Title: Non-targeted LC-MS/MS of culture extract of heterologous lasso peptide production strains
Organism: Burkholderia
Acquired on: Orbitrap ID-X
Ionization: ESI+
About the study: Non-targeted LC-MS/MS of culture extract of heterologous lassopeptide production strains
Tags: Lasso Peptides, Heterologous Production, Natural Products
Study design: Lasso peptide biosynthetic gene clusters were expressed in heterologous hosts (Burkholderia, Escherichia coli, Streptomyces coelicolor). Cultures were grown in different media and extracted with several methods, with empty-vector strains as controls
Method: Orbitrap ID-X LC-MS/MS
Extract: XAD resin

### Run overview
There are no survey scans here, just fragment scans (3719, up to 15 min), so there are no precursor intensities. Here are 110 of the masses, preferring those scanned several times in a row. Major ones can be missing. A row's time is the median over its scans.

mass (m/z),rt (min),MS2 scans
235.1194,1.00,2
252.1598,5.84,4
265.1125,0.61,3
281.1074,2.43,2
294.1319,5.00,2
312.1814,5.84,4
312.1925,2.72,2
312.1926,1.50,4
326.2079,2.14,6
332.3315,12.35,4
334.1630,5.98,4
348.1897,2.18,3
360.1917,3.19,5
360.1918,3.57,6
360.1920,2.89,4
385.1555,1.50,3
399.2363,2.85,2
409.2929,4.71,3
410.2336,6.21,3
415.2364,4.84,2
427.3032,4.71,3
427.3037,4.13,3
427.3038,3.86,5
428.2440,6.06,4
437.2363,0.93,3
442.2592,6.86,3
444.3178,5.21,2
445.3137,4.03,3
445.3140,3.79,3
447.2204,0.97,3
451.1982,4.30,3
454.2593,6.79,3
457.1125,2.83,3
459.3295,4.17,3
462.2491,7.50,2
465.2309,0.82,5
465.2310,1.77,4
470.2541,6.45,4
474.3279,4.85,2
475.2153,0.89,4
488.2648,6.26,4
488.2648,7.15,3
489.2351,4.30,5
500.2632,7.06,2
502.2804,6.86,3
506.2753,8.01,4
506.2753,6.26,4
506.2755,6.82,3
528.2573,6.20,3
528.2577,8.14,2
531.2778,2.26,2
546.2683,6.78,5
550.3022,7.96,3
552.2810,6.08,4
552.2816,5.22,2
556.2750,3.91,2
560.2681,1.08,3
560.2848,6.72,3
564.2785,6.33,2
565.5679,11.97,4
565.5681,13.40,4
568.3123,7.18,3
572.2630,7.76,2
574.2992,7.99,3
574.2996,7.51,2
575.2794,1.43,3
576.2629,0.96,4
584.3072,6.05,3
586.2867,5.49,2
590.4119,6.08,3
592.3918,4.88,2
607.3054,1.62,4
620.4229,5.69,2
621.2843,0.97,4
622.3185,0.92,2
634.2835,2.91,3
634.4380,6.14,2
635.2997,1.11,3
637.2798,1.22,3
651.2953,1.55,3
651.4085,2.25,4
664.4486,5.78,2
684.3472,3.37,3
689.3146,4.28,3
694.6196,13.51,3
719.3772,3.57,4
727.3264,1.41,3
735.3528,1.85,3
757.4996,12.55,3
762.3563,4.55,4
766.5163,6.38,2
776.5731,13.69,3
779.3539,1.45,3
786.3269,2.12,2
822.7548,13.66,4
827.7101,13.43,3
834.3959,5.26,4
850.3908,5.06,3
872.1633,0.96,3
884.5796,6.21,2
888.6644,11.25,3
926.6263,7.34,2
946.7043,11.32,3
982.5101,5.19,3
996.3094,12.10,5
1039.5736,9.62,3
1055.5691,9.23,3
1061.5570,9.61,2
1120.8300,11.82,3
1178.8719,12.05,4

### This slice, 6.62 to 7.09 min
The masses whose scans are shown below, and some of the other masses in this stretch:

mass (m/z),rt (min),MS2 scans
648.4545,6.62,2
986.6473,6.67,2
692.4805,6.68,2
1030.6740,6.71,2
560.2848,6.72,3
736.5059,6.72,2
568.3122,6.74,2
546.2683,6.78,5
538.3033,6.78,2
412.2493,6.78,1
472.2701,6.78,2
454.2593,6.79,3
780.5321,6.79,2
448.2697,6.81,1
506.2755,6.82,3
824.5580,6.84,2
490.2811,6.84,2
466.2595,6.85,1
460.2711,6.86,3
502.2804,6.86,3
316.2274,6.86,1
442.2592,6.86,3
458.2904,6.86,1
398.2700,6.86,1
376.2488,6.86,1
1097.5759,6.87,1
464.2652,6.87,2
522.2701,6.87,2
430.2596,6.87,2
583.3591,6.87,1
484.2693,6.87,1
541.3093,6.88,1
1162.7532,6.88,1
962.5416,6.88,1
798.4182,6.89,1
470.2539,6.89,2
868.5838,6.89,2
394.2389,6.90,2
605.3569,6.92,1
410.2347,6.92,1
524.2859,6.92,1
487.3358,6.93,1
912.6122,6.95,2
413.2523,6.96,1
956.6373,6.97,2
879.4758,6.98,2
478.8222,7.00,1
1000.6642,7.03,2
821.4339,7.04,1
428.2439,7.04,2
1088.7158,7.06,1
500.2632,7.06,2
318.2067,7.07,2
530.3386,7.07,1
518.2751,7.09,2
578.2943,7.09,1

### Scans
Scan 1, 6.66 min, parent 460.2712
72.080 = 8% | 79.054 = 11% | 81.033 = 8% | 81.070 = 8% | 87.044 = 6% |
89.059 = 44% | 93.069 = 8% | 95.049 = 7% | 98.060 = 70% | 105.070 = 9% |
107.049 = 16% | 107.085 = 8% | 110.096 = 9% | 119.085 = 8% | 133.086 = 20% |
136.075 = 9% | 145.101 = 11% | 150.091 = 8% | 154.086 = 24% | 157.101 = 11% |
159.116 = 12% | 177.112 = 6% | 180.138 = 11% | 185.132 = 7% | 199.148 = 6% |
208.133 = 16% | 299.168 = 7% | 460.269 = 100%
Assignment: Ion C26H38NO6+, likely [M+H]+ of C26H37NO6; structure open.
Peaks: m/z 460.269 C26H38NO6+ (precursor); m/z 208.133 C12H18NO2+; m/z 199.148 C15H19+; m/z 185.132 C14H17+; m/z 180.138 C11H18NO+; m/z 159.116 C12H15+; m/z 157.101 C12H13+; m/z 154.086 C8H12NO2+; m/z 150.091 C9H12NO+; m/z 145.101 C11H13+; m/z 136.075 C8H10NO+; m/z 119.085 C9H11+; m/z 110.096 C7H12N+; m/z 107.085 C8H11+; m/z 107.049 C7H7O+; m/z 105.070 C8H9+; m/z 98.060 C5H8NO+; m/z 95.049 C6H7O+; m/z 93.069 C7H9+; m/z 87.044 C4H7O2+; m/z 81.070 C6H9+; m/z 81.033 C5H5O+; m/z 79.054 C6H7+; m/z 72.080 C4H10N+

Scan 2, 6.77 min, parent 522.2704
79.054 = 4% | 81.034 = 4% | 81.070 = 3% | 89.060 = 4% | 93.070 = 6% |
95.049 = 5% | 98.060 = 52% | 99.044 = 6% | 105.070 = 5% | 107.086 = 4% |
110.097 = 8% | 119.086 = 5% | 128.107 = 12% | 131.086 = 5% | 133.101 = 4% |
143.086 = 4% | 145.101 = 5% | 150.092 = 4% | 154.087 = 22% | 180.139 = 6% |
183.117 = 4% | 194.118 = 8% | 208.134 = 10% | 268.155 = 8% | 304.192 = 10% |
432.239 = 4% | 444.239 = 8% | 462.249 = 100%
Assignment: Ion C27H40NO9+, likely [M+H]+ of C27H39NO9; structure open.
Peaks: m/z 462.249 C25H36NO7+ loss of C2H4O2; m/z 444.239 C25H34NO6+ loss of C2H6O3; m/z 432.239 C24H34NO6+ loss of C3H6O3; m/z 304.192 C18H26NO3+; m/z 268.155 C14H22NO4+; m/z 208.134 C12H18NO2+; m/z 194.118 C11H16NO2+; m/z 180.139 C11H18NO+; m/z 154.087 C8H12NO2+; m/z 145.101 C11H13+; m/z 131.086 C10H11+; m/z 128.107 C7H14NO+; m/z 119.086 C9H11+; m/z 110.097 C7H12N+; m/z 107.086 C8H11+; m/z 105.070 C8H9+; m/z 99.044 C5H7O2+; m/z 98.060 C5H8NO+; m/z 95.049 C6H7O+; m/z 93.070 C7H9+; m/z 89.060 C4H9O2+; m/z 81.034 C5H5O+

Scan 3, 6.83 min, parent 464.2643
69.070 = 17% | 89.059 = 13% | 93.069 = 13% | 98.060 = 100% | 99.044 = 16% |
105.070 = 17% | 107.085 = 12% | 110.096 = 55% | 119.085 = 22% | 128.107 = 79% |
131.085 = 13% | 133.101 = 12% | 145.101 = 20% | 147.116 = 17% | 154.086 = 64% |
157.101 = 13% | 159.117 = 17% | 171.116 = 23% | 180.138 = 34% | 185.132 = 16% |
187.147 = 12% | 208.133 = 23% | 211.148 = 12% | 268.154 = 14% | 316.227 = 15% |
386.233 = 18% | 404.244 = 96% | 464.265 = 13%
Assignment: Ion C25H38NO7+, likely [M+H]+ of C25H37NO7; structure open.
Peaks: m/z 464.265 C25H38NO7+ (precursor); m/z 404.244 C23H34NO5+ loss of C2H4O2; m/z 386.233 C23H32NO4+ loss of C2H6O3; m/z 316.227 C20H30NO2+; m/z 268.154 C14H22NO4+; m/z 211.148 C16H19+; m/z 208.133 C12H18NO2+; m/z 187.147 C14H19+; m/z 185.132 C14H17+; m/z 180.138 C11H18NO+; m/z 171.116 C13H15+; m/z 159.117 C12H15+; m/z 157.101 C12H13+; m/z 154.086 C8H12NO2+; m/z 147.116 C11H15+; m/z 145.101 C11H13+; m/z 131.085 C10H11+; m/z 128.107 C7H14NO+; m/z 119.085 C9H11+; m/z 110.096 C7H12N+; m/z 107.085 C8H11+; m/z 105.070 C8H9+; m/z 99.044 C5H7O2+; m/z 98.060 C5H8NO+; m/z 93.069 C7H9+; m/z 69.070 C5H9+

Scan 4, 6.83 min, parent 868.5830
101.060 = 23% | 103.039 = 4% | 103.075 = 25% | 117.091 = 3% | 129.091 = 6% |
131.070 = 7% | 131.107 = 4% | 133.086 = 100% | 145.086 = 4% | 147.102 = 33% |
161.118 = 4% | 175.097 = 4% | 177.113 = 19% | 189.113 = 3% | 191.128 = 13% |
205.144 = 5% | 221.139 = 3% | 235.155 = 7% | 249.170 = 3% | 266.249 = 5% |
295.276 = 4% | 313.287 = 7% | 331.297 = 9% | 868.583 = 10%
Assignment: Fragments with one fitting formula: 147.102 C7H15O3+, 131.070 C6H11O3+, 129.091 C7H13O2+, 103.075 C5H11O2+, 101.060 C5H9O2+. Formula: undetermined. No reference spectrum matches.

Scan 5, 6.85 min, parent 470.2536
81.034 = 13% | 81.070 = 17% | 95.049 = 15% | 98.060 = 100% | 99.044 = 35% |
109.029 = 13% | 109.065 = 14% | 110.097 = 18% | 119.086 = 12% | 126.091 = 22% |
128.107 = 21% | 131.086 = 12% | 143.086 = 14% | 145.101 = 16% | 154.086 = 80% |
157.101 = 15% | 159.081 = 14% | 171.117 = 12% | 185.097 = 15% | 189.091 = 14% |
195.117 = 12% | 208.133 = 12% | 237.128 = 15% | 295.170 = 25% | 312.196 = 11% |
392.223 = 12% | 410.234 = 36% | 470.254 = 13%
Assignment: Level 3: related to the [M+H-2H2O]+ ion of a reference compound, CC(=O)OC(C)C=CC(=O)NC1CC(C)C(CC=C(C)C=CC2OC(C)(O)CC3(CO3)C2O)OC1C, with -H2 (-2.0157 Da). That gives C27H36NO6+. The scaffold is a hypothesis.
Peaks: m/z 470.254 C27H36NO6+ (precursor); m/z 410.234 C25H32NO4+ loss of C2H4O2; m/z 392.223 C25H30NO3+ loss of C2H6O3; m/z 312.196 C20H26NO2+; m/z 295.170 C20H23O2+; m/z 237.128 C17H17O+; m/z 208.133 C12H18NO2+; m/z 195.117 C15H15+; m/z 185.097 C13H13O+; m/z 157.101 C12H13+; m/z 154.086 C8H12NO2+; m/z 145.101 C11H13+; m/z 143.086 C11H11+; m/z 131.086 C10H11+; m/z 128.107 C7H14NO+; m/z 126.091 C7H12NO+; m/z 119.086 C9H11+; m/z 110.097 C7H12N+; m/z 109.065 C7H9O+; m/z 99.044 C5H7O2+; m/z 98.060 C5H8NO+; m/z 95.049 C6H7O+; m/z 81.070 C6H9+; m/z 81.034 C5H5O+

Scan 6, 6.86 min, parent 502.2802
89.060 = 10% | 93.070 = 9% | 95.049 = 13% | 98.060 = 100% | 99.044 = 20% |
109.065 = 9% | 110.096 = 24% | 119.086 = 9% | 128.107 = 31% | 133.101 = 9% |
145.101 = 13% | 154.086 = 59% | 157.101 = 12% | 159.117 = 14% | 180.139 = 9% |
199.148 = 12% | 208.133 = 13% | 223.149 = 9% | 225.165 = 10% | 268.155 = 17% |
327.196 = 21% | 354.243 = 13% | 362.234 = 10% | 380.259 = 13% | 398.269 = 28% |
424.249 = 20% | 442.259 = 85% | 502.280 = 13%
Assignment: Ion C28H40NO7+, likely [M+H-H2O]+ of C28H41NO8; structure open.
Ranked candidates for C28H41NO8 [M+H-H2O]+: Thailanstatin D, CC(=O)OC(C)C=CC(=O)NC1CC(C)C(CC=C(C)C=CC2CC3(CO3)CC(CC(=O)O)O2)OC1C (19%); CC(=O)OC(C)C=CC(=O)NC1CC(C)C(CC=C(C)C=CC2OC(CC=O)CC3(CO3)C2O)OC1C (7%); Spliceostatin D, C=C1CC(CC(=O)O)OC(C=CC(C)=CCC2OC(C)C(NC(=O)C=CC(C)OC(C)=O)CC2C)C1O (6%); none of these (68%)
Peaks: m/z 502.280 C28H40NO7+ (precursor); m/z 442.259 C26H36NO5+ loss of C2H4O2; m/z 424.249 C26H34NO4+ loss of C2H6O3; m/z 398.269 C25H36NO3+; m/z 380.259 C25H34NO2+; m/z 354.243 C23H32NO2+; m/z 327.196 C21H27O3+; m/z 268.155 C14H22NO4+; m/z 225.165 C17H21+; m/z 223.149 C17H19+; m/z 208.133 C12H18NO2+; m/z 199.148 C15H19+; m/z 180.139 C11H18NO+; m/z 159.117 C12H15+; m/z 157.101 C12H13+; m/z 154.086 C8H12NO2+; m/z 145.101 C11H13+; m/z 128.107 C7H14NO+; m/z 119.086 C9H11+; m/z 110.096 C7H12N+; m/z 109.065 C7H9O+; m/z 99.044 C5H7O2+; m/z 98.060 C5H8NO+; m/z 95.049 C6H7O+; m/z 93.070 C7H9+

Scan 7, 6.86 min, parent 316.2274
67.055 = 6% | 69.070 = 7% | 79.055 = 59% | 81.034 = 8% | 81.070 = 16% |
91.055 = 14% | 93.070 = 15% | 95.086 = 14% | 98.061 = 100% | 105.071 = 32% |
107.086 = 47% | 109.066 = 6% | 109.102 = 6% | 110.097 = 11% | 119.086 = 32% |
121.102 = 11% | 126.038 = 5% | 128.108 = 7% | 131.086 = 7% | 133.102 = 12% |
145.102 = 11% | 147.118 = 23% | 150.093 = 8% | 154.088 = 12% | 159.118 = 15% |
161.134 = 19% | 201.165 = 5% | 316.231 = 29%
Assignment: Ion formula C20H30NO2+; adduct and structure open. Possibly formed in the source.
Peaks: m/z 316.231 C20H30NO2+ (precursor); m/z 145.102 C11H13+; m/z 131.086 C10H11+; m/z 121.102 C9H13+; m/z 119.086 C9H11+; m/z 110.097 C7H12N+; m/z 109.102 C8H13+; m/z 109.066 C7H9O+; m/z 107.086 C8H11+; m/z 105.071 C8H9+; m/z 98.061 C5H8NO+; m/z 95.086 C7H11+; m/z 93.070 C7H9+; m/z 91.055 C7H7+; m/z 81.070 C6H9+; m/z 81.034 C5H5O+; m/z 79.055 C6H7+; m/z 69.070 C5H9+; m/z 67.055 C5H7+

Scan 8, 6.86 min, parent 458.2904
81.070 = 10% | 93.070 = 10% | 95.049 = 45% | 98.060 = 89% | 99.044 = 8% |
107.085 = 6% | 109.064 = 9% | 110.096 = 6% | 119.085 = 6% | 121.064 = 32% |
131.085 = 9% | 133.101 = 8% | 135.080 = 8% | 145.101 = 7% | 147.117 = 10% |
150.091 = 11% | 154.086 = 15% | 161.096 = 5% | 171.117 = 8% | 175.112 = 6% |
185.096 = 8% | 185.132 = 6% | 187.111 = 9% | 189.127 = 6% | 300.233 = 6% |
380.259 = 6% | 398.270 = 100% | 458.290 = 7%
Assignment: Ion formula C27H40NO5+; adduct and structure open.
Peaks: m/z 458.290 C27H40NO5+ (precursor); m/z 398.270 C25H36NO3+ loss of C2H4O2; m/z 380.259 C25H34NO2+ loss of C2H6O3; m/z 300.233 C20H30NO+; m/z 189.127 C13H17O+; m/z 187.111 C13H15O+; m/z 185.132 C14H17+; m/z 185.096 C13H13O+; m/z 175.112 C12H15O+; m/z 171.117 C13H15+; m/z 161.096 C11H13O+; m/z 154.086 C8H12NO2+; m/z 150.091 C9H12NO+; m/z 147.117 C11H15+; m/z 145.101 C11H13+; m/z 135.080 C9H11O+; m/z 131.085 C10H11+; m/z 121.064 C8H9O+; m/z 119.085 C9H11+; m/z 110.096 C7H12N+; m/z 109.064 C7H9O+; m/z 107.085 C8H11+; m/z 99.044 C5H7O2+; m/z 98.060 C5H8NO+; m/z 95.049 C6H7O+; m/z 93.070 C7H9+; m/z 81.070 C6H9+

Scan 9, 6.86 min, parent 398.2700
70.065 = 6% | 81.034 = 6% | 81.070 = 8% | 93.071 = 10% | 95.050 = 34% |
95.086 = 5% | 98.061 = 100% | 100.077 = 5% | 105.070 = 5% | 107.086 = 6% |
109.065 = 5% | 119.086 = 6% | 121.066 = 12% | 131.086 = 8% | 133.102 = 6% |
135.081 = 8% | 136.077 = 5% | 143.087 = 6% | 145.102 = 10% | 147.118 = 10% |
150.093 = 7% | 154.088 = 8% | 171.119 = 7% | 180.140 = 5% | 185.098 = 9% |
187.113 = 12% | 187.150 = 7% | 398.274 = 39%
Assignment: Best ion formula, uncertain: C25H36NO3+.
Peaks: m/z 398.274 C25H36NO3+ (precursor); m/z 145.102 C11H13+; m/z 135.081 C9H11O+; m/z 131.086 C10H11+; m/z 121.066 C8H9O+; m/z 119.086 C9H11+; m/z 109.065 C7H9O+; m/z 107.086 C8H11+; m/z 105.070 C8H9+; m/z 100.077 C5H10NO+; m/z 98.061 C5H8NO+; m/z 95.086 C7H11+; m/z 95.050 C6H7O+; m/z 93.071 C7H9+; m/z 81.070 C6H9+; m/z 81.034 C5H5O+; m/z 70.065 C4H8N+

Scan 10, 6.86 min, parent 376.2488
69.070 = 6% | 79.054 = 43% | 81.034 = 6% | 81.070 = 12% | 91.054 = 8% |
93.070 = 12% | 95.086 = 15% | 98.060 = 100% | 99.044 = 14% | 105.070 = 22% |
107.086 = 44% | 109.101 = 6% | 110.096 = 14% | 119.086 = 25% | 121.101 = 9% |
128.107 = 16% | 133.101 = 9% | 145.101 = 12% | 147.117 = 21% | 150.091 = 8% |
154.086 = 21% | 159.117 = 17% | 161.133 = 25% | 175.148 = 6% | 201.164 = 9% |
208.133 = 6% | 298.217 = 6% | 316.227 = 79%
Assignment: Ion formula C22H34NO4+; adduct and structure open.
Peaks: m/z 316.227 C20H30NO2+ loss of C2H4O2; m/z 298.217 C20H28NO+ loss of C2H6O3; m/z 208.133 C12H18NO2+; m/z 201.164 C15H21+; m/z 175.148 C13H19+; m/z 161.133 C12H17+; m/z 159.117 C12H15+; m/z 154.086 C8H12NO2+; m/z 150.091 C9H12NO+; m/z 147.117 C11H15+; m/z 145.101 C11H13+; m/z 128.107 C7H14NO+; m/z 121.101 C9H13+; m/z 119.086 C9H11+; m/z 110.096 C7H12N+; m/z 109.101 C8H13+; m/z 107.086 C8H11+; m/z 105.070 C8H9+; m/z 99.044 C5H7O2+; m/z 98.060 C5H8NO+; m/z 95.086 C7H11+; m/z 93.070 C7H9+; m/z 91.054 C7H7+; m/z 81.070 C6H9+; m/z 81.034 C5H5O+; m/z 79.054 C6H7+; m/z 69.070 C5H9+

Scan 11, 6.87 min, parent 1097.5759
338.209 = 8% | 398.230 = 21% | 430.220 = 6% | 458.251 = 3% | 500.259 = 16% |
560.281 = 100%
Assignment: Ion formula C56H86N2NaO18+; adduct and structure open. This ion alone may not settle the call. Some main peaks are unassigned, so the spectrum may be mixed.

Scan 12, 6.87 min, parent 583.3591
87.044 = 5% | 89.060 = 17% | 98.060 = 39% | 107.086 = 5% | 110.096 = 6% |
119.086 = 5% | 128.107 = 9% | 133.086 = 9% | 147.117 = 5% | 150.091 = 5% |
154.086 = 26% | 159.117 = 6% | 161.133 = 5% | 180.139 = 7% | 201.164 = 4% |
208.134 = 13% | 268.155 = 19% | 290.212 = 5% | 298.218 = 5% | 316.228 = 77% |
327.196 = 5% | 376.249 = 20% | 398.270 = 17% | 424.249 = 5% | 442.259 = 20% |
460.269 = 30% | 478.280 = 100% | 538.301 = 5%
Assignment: Ion C30H51N2O9+, likely [M+NH4]+ of C30H47NO9; structure open.
Peaks: m/z 538.301 C28H44NO9+ loss of C2H7N; m/z 478.280 C26H40NO7+; m/z 376.249 C22H34NO4+; m/z 316.228 C20H30NO2+; m/z 298.218 C20H28NO+; m/z 290.212 C18H28NO2+; m/z 268.155 C14H22NO4+; m/z 208.134 C12H18NO2+; m/z 201.164 C15H21+; m/z 180.139 C11H18NO+; m/z 161.133 C12H17+; m/z 159.117 C12H15+; m/z 154.086 C8H12NO2+; m/z 150.091 C9H12NO+; m/z 147.117 C11H15+; m/z 128.107 C7H14NO+; m/z 119.086 C9H11+; m/z 110.096 C7H12N+; m/z 107.086 C8H11+; m/z 98.060 C5H8NO+; m/z 89.060 C4H9O2+; m/z 87.044 C4H7O2+

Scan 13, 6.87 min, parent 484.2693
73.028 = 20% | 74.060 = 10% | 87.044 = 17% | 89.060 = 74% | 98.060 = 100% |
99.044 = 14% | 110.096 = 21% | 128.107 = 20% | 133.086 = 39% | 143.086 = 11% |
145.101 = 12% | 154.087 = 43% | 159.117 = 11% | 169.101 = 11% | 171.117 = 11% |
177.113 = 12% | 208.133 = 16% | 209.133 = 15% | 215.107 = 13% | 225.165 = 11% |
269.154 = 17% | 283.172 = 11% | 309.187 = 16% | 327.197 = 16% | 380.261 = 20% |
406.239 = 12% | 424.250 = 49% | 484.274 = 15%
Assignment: Ion C28H38NO6+, likely [M+H-2H2O]+ of C28H41NO8; structure open.
Peaks: m/z 484.274 C28H38NO6+ (precursor); m/z 406.239 C26H32NO3+ loss of C2H6O3; m/z 269.154 C18H21O2+; m/z 215.107 C14H15O2+; m/z 209.133 C16H17+; m/z 208.133 C12H18NO2+; m/z 171.117 C13H15+; m/z 169.101 C13H13+; m/z 159.117 C12H15+; m/z 154.087 C8H12NO2+; m/z 145.101 C11H13+; m/z 143.086 C11H11+; m/z 128.107 C7H14NO+; m/z 110.096 C7H12N+; m/z 99.044 C5H7O2+; m/z 98.060 C5H8NO+; m/z 87.044 C4H7O2+; m/z 74.060 C3H8NO+; m/z 73.028 C3H5O2+

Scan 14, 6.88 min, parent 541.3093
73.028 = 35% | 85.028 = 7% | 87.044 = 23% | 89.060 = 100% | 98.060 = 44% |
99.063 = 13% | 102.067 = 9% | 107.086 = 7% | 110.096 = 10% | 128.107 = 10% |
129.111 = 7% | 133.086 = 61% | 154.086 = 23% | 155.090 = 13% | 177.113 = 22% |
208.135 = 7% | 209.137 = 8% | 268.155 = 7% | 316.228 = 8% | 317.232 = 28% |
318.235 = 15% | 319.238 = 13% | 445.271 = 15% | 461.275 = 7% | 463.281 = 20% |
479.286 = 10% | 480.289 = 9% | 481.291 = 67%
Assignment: Fragments with one fitting formula: 154.086 C8H12NO2+, 128.107 C7H14NO+, 110.096 C7H12N+, 107.086 C8H11+, 98.060 C5H8NO+, 89.060 C4H9O2+, 87.044 C4H7O2+, 85.028 C4H5O2+, 73.028 C3H5O2+. Formula: undetermined. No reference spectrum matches.

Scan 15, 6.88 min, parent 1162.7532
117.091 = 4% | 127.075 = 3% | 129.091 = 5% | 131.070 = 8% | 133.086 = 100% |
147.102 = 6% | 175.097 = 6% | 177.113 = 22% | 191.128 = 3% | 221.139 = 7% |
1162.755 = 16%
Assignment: Fragments with one fitting formula: 147.102 C7H15O3+, 131.070 C6H11O3+, 129.091 C7H13O2+. Formula: undetermined. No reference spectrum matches.

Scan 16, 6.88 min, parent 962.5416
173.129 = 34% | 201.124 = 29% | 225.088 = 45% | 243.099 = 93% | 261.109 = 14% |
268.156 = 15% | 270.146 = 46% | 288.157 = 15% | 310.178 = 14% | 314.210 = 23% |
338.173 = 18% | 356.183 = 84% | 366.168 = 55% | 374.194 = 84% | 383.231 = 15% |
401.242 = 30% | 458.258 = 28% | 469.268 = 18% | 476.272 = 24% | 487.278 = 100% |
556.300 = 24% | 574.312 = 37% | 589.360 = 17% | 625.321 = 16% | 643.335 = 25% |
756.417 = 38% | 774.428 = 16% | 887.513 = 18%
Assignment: Fragments with one fitting formula: 173.129 C8H17N2O2+. Formula: undetermined. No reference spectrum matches.

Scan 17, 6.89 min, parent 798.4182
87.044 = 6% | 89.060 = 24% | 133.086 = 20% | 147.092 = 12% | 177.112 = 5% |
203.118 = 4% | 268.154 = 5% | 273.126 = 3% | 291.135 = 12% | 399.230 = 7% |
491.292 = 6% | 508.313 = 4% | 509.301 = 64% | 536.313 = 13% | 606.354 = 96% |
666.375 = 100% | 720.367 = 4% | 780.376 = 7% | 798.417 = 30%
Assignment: Mass differences fit C5H8O4 to 666.375. Fragments with one fitting formula: 147.092 C9H11N2+, 89.060 C4H9O2+, 87.044 C4H7O2+. Formula: undetermined. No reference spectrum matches.

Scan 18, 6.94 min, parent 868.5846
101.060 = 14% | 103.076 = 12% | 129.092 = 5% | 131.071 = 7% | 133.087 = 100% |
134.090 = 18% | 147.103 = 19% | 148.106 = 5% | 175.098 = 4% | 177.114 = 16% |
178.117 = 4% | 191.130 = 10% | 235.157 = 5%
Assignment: Fragments with one fitting formula: 103.076 C5H11O2+, 101.060 C5H9O2+. Formula: undetermined. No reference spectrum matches.

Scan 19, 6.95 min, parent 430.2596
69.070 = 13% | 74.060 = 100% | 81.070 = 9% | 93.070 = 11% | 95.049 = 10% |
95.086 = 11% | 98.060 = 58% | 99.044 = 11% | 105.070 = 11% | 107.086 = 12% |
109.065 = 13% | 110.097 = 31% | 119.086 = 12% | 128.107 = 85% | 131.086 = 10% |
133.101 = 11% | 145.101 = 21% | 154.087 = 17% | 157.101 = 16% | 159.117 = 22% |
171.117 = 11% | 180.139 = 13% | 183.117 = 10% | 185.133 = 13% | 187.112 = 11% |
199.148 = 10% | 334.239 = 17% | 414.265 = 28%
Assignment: Best ion formula, uncertain: C25H36NO5+.
Peaks: m/z 334.239 C20H32NO3+ loss of C5H4O2; m/z 199.148 C15H19+; m/z 187.112 C13H15O+; m/z 185.133 C14H17+; m/z 183.117 C14H15+; m/z 180.139 C11H18NO+; m/z 171.117 C13H15+; m/z 159.117 C12H15+; m/z 157.101 C12H13+; m/z 154.087 C8H12NO2+; m/z 145.101 C11H13+; m/z 131.086 C10H11+; m/z 128.107 C7H14NO+; m/z 119.086 C9H11+; m/z 110.097 C7H12N+; m/z 109.065 C7H9O+; m/z 107.086 C8H11+; m/z 105.070 C8H9+; m/z 99.044 C5H7O2+; m/z 98.060 C5H8NO+; m/z 95.086 C7H11+; m/z 95.049 C6H7O+; m/z 93.070 C7H9+; m/z 81.070 C6H9+; m/z 74.060 C3H8NO+; m/z 69.070 C5H9+

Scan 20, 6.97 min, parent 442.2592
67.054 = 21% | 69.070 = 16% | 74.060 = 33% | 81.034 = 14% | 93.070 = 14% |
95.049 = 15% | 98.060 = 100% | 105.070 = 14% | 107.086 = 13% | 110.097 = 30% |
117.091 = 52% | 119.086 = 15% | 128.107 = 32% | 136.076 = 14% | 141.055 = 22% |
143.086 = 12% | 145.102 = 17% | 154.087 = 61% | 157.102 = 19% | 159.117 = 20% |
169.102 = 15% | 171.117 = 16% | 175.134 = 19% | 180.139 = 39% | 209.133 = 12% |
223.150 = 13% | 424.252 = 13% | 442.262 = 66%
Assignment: Formula candidates: C26H36NO5+ 0.84; C19H41NO8P+ 0.13. Under C26H36NO5+: assigned product ions: 209.133 C16H17+, 180.139 C11H18NO+, 175.134 C9H19O3+, 171.117 C13H15+, 169.102 C13H13+, 159.117 C12H15+, 157.102 C12H13+, 154.087 C8H12NO2+, 145.102 C11H13+, 143.086 C11H11+, 141.055 C7H9O3+, 136.076 C8H10NO+, 128.107 C7H14NO+, 119.086 C9H11+, 117.091 C6H13O2+, 110.097 C7H12N+, 107.086 C8H11+, 105.070 C8H9+, 98.060 C5H8NO+, 95.049 C6H7O+, 93.070 C7H9+, 81.034 C5H5O+, 74.060 C3H8NO+, 69.070 C5H9+, 67.054 C5H7+. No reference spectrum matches.

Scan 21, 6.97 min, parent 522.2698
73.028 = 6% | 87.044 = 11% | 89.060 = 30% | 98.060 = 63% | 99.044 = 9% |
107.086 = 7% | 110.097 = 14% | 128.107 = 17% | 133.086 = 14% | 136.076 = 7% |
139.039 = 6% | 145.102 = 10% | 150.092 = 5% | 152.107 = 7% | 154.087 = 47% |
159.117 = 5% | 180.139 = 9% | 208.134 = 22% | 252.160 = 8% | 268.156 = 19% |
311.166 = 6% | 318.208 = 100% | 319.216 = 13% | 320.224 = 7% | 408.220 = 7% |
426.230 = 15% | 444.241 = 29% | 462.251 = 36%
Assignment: Ion C27H40NO9+, likely [M+H]+ of C27H39NO9; structure open.
Peaks: m/z 462.251 C25H36NO7+ loss of C2H4O2; m/z 311.166 C20H23O3+; m/z 252.160 C14H22NO3+; m/z 208.134 C12H18NO2+; m/z 180.139 C11H18NO+; m/z 159.117 C12H15+; m/z 154.087 C8H12NO2+; m/z 152.107 C9H14NO+; m/z 150.092 C9H12NO+; m/z 145.102 C11H13+; m/z 139.039 C7H7O3+; m/z 136.076 C8H10NO+; m/z 128.107 C7H14NO+; m/z 110.097 C7H12N+; m/z 107.086 C8H11+; m/z 99.044 C5H7O2+; m/z 98.060 C5H8NO+; m/z 89.060 C4H9O2+; m/z 87.044 C4H7O2+; m/z 73.028 C3H5O2+

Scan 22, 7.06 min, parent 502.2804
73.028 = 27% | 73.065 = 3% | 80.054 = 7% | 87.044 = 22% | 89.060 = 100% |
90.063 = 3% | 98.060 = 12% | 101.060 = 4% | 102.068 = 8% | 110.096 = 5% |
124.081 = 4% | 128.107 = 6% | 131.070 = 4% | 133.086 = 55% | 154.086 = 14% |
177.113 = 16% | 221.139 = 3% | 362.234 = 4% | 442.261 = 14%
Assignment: Best ion formula, uncertain: C28H40NO7+.
Peaks: m/z 442.261 C26H36NO5+ loss of C2H4O2; m/z 362.234 C21H32NO4+; m/z 154.086 C8H12NO2+; m/z 128.107 C7H14NO+; m/z 110.096 C7H12N+; m/z 101.060 C5H9O2+; m/z 98.060 C5H8NO+; m/z 87.044 C4H7O2+; m/z 73.028 C3H5O2+

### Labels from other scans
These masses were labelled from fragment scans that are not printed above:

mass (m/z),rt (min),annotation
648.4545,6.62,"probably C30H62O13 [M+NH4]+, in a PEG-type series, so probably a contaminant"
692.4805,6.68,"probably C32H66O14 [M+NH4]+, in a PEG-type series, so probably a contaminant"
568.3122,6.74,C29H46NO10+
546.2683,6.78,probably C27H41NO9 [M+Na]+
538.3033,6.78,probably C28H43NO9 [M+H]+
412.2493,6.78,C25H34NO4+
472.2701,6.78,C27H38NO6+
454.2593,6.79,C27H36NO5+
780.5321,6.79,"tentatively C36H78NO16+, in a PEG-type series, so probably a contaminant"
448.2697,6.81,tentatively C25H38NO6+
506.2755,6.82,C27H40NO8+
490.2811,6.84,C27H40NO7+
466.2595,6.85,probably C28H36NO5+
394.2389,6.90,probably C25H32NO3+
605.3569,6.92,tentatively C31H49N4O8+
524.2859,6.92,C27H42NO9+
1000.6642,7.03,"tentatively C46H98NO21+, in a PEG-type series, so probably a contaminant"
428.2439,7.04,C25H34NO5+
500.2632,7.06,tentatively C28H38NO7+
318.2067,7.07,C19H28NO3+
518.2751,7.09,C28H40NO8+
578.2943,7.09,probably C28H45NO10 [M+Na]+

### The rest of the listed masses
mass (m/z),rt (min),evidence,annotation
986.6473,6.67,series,"likely a PEG-type polymer or detergent, in a series with steps of C2H4O"
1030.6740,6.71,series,"likely a PEG-type polymer or detergent, in a series with steps of C2H4O"
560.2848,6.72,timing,probably [M+Na]+ of the molecule that gives 538.3033 (C28H43NO9)
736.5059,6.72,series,"likely a PEG-type polymer or detergent, in a series with steps of C2H4O"
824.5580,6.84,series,"likely a PEG-type polymer or detergent, in a series with steps of C2H4O"
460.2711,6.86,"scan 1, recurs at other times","probably C26H37NO6 [M+H]+ (perhaps background, or a peak's tail)"
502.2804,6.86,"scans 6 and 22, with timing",probably [M+H-2H2O]+ of the molecule that gives 538.3033 (C28H43NO9)
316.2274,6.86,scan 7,C20H30NO2+
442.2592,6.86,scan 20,unassigned
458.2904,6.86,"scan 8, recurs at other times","C27H40NO5+ (perhaps background, or a peak's tail)"
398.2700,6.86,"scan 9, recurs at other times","tentatively C25H36NO3+ (perhaps background, or a peak's tail)"
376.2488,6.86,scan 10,C22H34NO4+
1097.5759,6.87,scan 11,probably C56H86N2NaO18+ (the spectrum may be mixed)
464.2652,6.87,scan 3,probably C25H37NO7 [M+H]+
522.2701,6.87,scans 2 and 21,probably C27H39NO9 [M+H]+
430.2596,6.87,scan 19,tentatively C25H36NO5+
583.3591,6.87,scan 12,probably C30H47NO9 [M+NH4]+
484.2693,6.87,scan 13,probably C28H41NO8 [M+H-2H2O]+
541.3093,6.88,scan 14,unassigned
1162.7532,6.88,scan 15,unassigned
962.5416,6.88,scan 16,unassigned
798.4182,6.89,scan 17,unassigned
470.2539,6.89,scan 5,C27H36NO6+
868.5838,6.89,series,"likely a PEG-type polymer or detergent, in a series with steps of C2H4O"
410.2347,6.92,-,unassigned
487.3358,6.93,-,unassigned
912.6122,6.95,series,"likely a PEG-type polymer or detergent, in a series with steps of C2H4O"
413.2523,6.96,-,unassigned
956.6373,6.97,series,"likely a PEG-type polymer or detergent, in a series with steps of C2H4O"
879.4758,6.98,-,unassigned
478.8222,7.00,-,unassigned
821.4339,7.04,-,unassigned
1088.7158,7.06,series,"likely a PEG-type polymer or detergent, in a series with steps of C2H4O"
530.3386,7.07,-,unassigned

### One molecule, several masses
- At 6.78 min, 3 masses probably come from one molecule, C28H43NO9: 538.3033 [M+H]+, 560.2848 [M+Na]+ and 502.2804 [M+H-2H2O]+.